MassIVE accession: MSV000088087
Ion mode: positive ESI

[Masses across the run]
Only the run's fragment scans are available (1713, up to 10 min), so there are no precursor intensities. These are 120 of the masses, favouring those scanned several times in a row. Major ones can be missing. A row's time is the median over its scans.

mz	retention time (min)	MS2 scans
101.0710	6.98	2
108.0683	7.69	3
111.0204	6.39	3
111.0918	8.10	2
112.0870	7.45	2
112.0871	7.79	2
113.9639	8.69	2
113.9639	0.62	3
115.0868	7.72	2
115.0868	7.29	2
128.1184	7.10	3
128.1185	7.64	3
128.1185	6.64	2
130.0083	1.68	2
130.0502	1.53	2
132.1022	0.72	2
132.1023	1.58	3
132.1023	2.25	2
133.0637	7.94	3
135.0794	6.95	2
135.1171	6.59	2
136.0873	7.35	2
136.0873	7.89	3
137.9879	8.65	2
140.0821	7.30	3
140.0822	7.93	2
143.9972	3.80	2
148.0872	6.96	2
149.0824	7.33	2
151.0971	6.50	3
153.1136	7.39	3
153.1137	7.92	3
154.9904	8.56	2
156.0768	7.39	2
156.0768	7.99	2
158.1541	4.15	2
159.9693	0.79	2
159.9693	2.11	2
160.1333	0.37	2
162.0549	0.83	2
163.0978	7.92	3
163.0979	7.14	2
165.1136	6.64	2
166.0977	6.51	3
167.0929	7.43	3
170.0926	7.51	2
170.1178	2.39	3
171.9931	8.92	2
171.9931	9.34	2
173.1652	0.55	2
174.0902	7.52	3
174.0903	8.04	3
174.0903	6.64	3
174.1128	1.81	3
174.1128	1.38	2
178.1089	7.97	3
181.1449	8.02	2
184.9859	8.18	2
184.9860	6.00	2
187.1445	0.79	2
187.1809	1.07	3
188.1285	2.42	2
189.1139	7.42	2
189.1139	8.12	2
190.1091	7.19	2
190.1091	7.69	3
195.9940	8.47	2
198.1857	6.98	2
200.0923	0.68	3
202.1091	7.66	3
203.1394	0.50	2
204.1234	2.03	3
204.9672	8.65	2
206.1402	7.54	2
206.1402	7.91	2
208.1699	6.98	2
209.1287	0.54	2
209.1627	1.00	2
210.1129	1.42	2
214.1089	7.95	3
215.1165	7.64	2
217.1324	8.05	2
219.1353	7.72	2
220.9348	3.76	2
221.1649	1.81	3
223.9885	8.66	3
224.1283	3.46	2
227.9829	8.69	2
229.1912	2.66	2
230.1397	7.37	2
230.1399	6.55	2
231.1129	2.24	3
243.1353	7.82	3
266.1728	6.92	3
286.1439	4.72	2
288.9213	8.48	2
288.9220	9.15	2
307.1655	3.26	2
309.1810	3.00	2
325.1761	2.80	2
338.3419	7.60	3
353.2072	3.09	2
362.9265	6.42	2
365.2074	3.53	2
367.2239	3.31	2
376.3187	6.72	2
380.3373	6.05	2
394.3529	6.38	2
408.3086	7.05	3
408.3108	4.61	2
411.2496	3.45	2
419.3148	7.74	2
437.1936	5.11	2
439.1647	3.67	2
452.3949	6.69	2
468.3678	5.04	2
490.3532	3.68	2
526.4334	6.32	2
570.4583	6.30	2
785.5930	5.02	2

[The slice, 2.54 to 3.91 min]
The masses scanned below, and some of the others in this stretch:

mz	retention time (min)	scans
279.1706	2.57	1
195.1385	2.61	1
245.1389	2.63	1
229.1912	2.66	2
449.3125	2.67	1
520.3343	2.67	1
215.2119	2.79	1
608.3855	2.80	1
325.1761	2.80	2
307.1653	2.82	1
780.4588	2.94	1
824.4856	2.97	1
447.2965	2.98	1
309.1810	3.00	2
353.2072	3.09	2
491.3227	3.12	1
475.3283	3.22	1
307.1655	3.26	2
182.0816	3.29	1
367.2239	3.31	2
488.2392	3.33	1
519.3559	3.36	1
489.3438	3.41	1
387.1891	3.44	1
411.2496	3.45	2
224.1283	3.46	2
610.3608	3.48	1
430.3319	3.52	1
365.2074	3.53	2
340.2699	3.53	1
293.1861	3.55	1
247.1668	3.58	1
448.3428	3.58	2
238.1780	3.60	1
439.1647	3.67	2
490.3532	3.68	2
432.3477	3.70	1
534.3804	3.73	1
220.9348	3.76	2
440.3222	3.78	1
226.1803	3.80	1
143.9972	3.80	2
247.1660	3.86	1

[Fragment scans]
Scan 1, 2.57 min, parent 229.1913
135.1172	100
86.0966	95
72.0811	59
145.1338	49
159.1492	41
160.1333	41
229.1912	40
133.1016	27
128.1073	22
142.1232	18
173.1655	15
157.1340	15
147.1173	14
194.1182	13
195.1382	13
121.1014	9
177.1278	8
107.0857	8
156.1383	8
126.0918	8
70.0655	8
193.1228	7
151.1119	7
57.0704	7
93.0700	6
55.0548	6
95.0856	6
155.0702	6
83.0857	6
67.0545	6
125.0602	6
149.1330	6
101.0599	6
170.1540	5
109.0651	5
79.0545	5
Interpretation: Ion C12H25N2O2+, likely [M+H]+ of C12H24N2O2; structure open. Class: Carboximidic acids and derivatives. A better scan would help confirm this.
Fragment ions:
55.0548: C4H7+
57.0704: C4H9+
67.0545: C5H7+
70.0655: C4H8N+
72.0811: C4H10N+
79.0545: C6H7+
83.0857: C6H11+
86.0966: C5H12N+
93.0700: C7H9+
95.0856: C7H11+
101.0599: C5H9O2+
107.0857: C8H11+
109.0651: C7H9O+
121.1014: C9H13+
125.0602: C7H9O2+
126.0918: C7H12NO+
128.1073: C7H14NO+
133.1016: C10H13+
135.1172: C10H15+
142.1232: C8H16NO+ (loss of C4H9NO)
145.1338: C7H17N2O+ (loss of C5H8O)
147.1173: C11H15+
149.1330: C11H17+
151.1119: C10H15O+
156.1383: C9H18NO+ (loss of C3H7NO)
157.1340: C8H17N2O+ (loss of C4H8O)
159.1492: C8H19N2O+ (loss of C4H6O)
160.1333: C8H18NO2+ (loss of C4H7N)
170.1540: C10H20NO+ (loss of C2H5NO)
173.1655: C9H21N2O+ (loss of C3H4O)
229.1912: precursor
Ranked candidates for C12H24N2O2 [M+H]+:
CCCCC(=O)NCCCCCNC(C)=O (in silico) 7%
CC(=O)NCCCCCNC(=O)CC(C)C (in silico) 4%
not listed 89%

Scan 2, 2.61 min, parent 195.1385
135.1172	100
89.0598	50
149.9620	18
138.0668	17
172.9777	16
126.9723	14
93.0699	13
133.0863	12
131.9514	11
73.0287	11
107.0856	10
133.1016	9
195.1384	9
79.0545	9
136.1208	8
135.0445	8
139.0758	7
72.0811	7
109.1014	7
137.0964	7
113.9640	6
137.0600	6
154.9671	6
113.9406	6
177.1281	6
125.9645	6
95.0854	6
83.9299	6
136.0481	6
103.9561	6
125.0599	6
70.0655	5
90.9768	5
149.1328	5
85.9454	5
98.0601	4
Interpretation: Ion C12H19O2+, likely [M+H]+ of C12H18O2; structure open.
Fragment ions:
73.0287: C3H5O2+
79.0545: C6H7+
93.0699: C7H9+
95.0854: C7H11+
107.0856: C8H11+ (loss of C4H8O2)
109.1014: C8H13+ (loss of C4H6O2)
125.0599: C7H9O2+ (loss of C5H10)
133.1016: C10H13+ (loss of C2H6O2)
135.1172: C10H15+ (loss of C2H4O2)
137.0600: C8H9O2+ (loss of C4H10)
137.0964: C9H13O+ (loss of C3H6O)
138.0668: C8H10O2+•
139.0758: C8H11O2+ (loss of C4H8)
149.1328: C11H17+ (loss of CH2O2)
177.1281: C12H17O+ (loss of H2O)
195.1384: precursor

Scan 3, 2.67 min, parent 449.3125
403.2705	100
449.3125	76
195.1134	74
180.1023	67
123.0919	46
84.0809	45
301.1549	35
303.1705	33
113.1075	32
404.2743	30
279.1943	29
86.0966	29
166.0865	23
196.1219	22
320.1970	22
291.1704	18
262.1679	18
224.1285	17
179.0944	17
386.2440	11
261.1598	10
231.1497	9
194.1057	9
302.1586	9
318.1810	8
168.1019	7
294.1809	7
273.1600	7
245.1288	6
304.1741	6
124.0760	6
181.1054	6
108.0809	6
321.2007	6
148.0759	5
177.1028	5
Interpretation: Neutral losses: C2H6O to 403.2705. Fragments with one fitting formula: 124.0760 C7H10NO+, 123.0919 C7H11N2+, 113.1075 C6H13N2+, 108.0809 C7H10N+, 86.0966 C5H12N+, 84.0809 C5H10N+. Possible markers: 86.0966 (leucine or isoleucine immonium), 84.0809 (lysine or pipecolate immonium). Tentative formulas, best first: C24H41N4O4+ 0.35.

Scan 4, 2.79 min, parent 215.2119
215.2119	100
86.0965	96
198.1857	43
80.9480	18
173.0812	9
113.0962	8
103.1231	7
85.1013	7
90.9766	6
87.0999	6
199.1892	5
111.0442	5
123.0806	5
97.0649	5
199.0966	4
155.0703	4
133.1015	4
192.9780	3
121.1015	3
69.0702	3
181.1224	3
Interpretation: Best ion formula, uncertain: C12H27N2O+. This spectrum alone may not be enough to confirm it.
Fragment ions:
85.1013: C6H13+
86.0965: C5H12N+
97.0649: C6H9O+
103.1231: C5H15N2+
113.0962: C7H13O+
198.1857: C12H24NO+ (loss of NH3)
215.2119: precursor

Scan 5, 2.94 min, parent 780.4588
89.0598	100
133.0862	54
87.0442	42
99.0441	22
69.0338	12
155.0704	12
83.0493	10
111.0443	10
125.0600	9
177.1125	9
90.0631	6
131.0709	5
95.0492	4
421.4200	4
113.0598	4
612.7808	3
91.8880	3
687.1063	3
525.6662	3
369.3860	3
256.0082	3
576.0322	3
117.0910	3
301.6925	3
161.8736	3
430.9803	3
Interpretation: Fragments with one fitting formula: 155.0704 C8H11O3+, 133.0862 C6H13O3+, 131.0709 C6H11O3+, 125.0600 C7H9O2+, 111.0443 C6H7O2+, 99.0441 C5H7O2+, 89.0598 C4H9O2+, 87.0442 C4H7O2+, 83.0493 C5H7O+, 69.0338 C4H5O+. Possible markers: 133.0862 (polyethylene glycol unit), 89.0598 (polyethylene glycol unit).

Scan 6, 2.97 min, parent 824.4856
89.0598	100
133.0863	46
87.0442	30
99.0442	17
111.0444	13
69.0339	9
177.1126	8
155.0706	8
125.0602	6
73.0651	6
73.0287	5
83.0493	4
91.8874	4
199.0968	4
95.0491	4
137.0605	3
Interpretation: Best ion formula, uncertain: C36H74NO19+.
Fragment ions:
69.0339: C4H5O+
73.0287: C3H5O2+
73.0651: C4H9O+
83.0493: C5H7O+
87.0442: C4H7O2+
89.0598: C4H9O2+
99.0442: C5H7O2+
111.0444: C6H7O2+
125.0602: C7H9O2+
133.0863: C6H13O3+
155.0706: C8H11O3+
177.1126: C8H17O4+
Ranked candidates for C36H70O19 [M+NH4]+:
OCCOCCOCCOCCOCCOCCOCCOCCOC1COC2C(OCCOCCOCCOCCOCCOCCOCCO)COC12 (in silico) 9%
OCCOCCOCCOCCOCCOCCOCCOCCOCCOC1COC2C(OCCOCCOCCOCCOCCOCCO)COC12 (in silico) 3%
not listed 88%

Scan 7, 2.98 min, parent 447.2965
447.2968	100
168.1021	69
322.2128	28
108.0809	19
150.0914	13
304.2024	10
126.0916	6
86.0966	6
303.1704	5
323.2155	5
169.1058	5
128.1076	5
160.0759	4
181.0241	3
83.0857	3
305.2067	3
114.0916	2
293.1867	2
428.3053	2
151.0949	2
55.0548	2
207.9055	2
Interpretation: Best ion formula, uncertain: C24H39N4O4+.
Fragment ions:
83.0857: C6H11+
86.0966: C5H12N+
108.0809: C7H10N+
126.0916: C7H12NO+
128.1076: C7H14NO+
150.0914: C9H12NO+
160.0759: C10H10NO+
168.1021: C9H14NO2+
181.0241: C7H5N2O4+
303.1704: C17H23N2O3+
304.2024: C17H26N3O2+
322.2128: C17H28N3O3+
447.2968: precursor

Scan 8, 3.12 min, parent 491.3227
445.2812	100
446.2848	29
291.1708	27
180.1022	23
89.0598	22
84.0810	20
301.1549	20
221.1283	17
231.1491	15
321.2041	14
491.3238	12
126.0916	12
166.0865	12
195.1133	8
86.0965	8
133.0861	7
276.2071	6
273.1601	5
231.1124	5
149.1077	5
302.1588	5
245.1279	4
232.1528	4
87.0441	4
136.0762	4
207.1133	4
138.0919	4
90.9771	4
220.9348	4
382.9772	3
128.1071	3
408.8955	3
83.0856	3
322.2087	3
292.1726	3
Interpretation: Neutral losses: C2H6O to 445.2812. Fragments with one fitting formula: 133.0861 C6H13O3+, 126.0916 C7H12NO+, 89.0598 C4H9O2+, 86.0965 C5H12N+, 84.0810 C5H10N+. Possible markers: 89.0598 (polyethylene glycol unit), 84.0810 (lysine or pipecolate immonium). Tentative formulas, best first: C26H43N4O5+ 0.20.

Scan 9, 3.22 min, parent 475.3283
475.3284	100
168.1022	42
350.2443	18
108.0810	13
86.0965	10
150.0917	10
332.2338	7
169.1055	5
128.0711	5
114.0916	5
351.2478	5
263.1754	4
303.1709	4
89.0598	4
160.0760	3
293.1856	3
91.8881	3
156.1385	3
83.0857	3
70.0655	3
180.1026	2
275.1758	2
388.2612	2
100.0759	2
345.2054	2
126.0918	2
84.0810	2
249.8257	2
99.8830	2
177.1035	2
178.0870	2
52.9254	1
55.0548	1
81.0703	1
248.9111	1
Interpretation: [M+H]+ of C26H42N4O4; best candidate, uncertain: CC1CN(C(C)CO)C(=O)Cc2cc(N(C)C)ccc2OC1CN(C)C(=O)NC1CCCCC1.
Fragment ions:
70.0655: C4H8N+
83.0857: C6H11+
86.0965: C5H12N+
108.0810: C7H10N+
114.0916: C6H12NO+
128.0711: C6H10NO2+
150.0917: C9H12NO+
156.1385: C9H18NO+
160.0760: C10H10NO+
168.1022: C9H14NO2+
180.1026: C10H14NO2+
263.1754: C15H23N2O2+
275.1758: C16H23N2O2+
293.1856: C16H25N2O3+
303.1709: C17H23N2O3+
332.2338: C19H30N3O2+
350.2443: C19H32N3O3+
475.3284: precursor
Ranked candidates for C26H42N4O4 [M+H]+:
CC1CN(C(C)CO)C(=O)Cc2cc(N(C)C)ccc2OC1CN(C)C(=O)NC1CCCCC1 50%
not listed 50%

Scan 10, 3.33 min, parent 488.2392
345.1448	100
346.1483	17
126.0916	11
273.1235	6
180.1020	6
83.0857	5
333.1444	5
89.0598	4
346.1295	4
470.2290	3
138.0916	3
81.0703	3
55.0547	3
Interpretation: Best ion formula, uncertain: C25H34N3O7+.
Fragment ions:
83.0857: C6H11+
126.0916: C7H12NO+
180.1020: C10H14NO2+
273.1235: C15H17N2O3+
333.1444: C17H21N2O5+
345.1448: C18H21N2O5+

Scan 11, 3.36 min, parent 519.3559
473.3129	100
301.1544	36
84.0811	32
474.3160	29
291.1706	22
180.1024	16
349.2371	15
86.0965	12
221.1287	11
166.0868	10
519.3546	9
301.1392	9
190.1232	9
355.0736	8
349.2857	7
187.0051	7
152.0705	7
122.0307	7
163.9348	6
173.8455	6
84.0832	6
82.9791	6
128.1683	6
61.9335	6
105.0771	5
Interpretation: Fragments with one fitting formula: 166.0868 C9H12NO2+, 152.0705 C8H10NO2+, 86.0965 C5H12N+, 84.0811 C5H10N+. Possible markers: 84.0811 (lysine or pipecolate immonium).

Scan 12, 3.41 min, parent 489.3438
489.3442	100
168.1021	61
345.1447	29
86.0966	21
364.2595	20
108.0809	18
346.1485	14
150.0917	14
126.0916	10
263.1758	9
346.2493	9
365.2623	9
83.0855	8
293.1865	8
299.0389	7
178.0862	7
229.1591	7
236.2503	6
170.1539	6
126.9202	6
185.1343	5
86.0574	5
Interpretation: Fragments with one fitting formula: 170.1539 C10H20NO+, 150.0917 C9H12NO+, 126.0916 C7H12NO+, 108.0809 C7H10N+, 86.0966 C5H12N+, 83.0855 C6H11+. Possible markers: 86.0966 (leucine or isoleucine immonium).

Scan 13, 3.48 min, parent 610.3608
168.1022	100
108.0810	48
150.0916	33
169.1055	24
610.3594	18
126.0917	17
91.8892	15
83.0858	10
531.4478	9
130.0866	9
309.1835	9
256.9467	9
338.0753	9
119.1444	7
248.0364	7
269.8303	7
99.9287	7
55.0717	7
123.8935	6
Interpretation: Best ion formula, uncertain: C33H48N5O6+.
Fragment ions:
83.0858: C6H11+
108.0810: C7H10N+
126.0917: C7H12NO+
130.0866: C6H12NO2+
150.0916: C9H12NO+
168.1022: C9H14NO2+
610.3594: precursor

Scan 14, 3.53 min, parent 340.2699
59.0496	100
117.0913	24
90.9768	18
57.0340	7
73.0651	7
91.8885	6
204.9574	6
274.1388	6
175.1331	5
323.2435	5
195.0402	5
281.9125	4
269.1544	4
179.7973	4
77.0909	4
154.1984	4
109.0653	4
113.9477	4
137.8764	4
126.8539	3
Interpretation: Fragments with one fitting formula: 117.0913 C6H13O2+, 73.0651 C4H9O+, 59.0496 C3H7O+, 57.0340 C3H5O+.

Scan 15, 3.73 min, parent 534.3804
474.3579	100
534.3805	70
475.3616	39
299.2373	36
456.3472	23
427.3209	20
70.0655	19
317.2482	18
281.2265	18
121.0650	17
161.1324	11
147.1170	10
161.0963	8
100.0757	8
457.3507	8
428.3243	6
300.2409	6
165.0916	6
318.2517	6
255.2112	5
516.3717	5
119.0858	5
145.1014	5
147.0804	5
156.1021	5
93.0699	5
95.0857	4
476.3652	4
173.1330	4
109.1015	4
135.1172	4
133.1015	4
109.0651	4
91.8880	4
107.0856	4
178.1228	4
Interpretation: Ion C31H52NO6+, likely [M+H]+ of C31H51NO6; structure open.
Fragment ions:
70.0655: C4H8N+
93.0699: C7H9+
95.0857: C7H11+
100.0757: C5H10NO+
109.1015: C8H13+
119.0858: C9H11+
121.0650: C8H9O+
145.1014: C11H13+
147.0804: C10H11O+
147.1170: C11H15+
156.1021: C8H14NO2+
161.0963: C11H13O+
161.1324: C12H17+
165.0916: C10H13O2+
173.1330: C13H17+
255.2112: C19H27+
281.2265: C21H29+
299.2373: C21H31O+
317.2482: C21H33O2+
427.3209: C28H43O3+
456.3472: C29H46NO3+ (loss of C2H6O3)
474.3579: C29H48NO4+ (loss of C2H4O2)
534.3805: precursor

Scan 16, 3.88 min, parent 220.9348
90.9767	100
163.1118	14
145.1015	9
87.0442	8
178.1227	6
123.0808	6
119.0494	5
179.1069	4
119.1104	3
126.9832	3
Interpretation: Likely inorganic or metal-containing ion. A better scan would help confirm this.

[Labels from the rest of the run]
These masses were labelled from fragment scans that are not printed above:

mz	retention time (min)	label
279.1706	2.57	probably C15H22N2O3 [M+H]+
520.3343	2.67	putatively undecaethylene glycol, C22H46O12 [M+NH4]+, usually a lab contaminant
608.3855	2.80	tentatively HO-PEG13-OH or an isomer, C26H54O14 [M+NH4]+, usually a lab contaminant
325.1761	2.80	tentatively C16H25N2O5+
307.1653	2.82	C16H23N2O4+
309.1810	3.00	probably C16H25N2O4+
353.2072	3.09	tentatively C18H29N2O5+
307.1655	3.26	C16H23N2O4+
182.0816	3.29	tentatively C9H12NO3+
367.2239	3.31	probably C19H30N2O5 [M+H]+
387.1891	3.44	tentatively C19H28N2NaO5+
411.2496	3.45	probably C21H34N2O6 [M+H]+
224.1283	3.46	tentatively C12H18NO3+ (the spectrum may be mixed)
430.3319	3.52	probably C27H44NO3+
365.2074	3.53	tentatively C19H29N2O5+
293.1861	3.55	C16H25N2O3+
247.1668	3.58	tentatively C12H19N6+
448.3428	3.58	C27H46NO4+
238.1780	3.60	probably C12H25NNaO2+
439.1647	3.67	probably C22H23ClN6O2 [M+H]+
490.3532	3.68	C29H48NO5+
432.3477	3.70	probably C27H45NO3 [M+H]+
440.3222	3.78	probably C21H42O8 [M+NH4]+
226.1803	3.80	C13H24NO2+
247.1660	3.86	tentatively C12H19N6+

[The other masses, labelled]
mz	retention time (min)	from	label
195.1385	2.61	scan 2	probably C12H18O2 [M+H]+
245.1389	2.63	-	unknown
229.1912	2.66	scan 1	probably C12H24N2O2 [M+H]+
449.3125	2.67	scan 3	unknown
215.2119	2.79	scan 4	tentatively C12H27N2O+
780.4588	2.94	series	likely a PEG-type polymer or detergent, in a series 44.026 Da apart in neutral mass
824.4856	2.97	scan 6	tentatively C36H74NO19+, in a PEG-type series, so probably a contaminant
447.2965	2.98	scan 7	tentatively C24H39N4O4+
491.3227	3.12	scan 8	unknown
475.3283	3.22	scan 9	tentatively CC1CN(C(C)CO)C(=O)Cc2cc(N(C)C)ccc2OC1CN(C)C(=O)NC1CCCCC1, C26H42N4O4 [M+H]+
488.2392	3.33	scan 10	tentatively C25H34N3O7+
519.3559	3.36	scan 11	unknown
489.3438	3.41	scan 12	unknown
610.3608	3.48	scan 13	tentatively C33H48N5O6+
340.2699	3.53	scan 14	unknown
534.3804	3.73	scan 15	probably C31H51NO6 [M+H]+
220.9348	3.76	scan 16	probably an inorganic or metal-containing ion
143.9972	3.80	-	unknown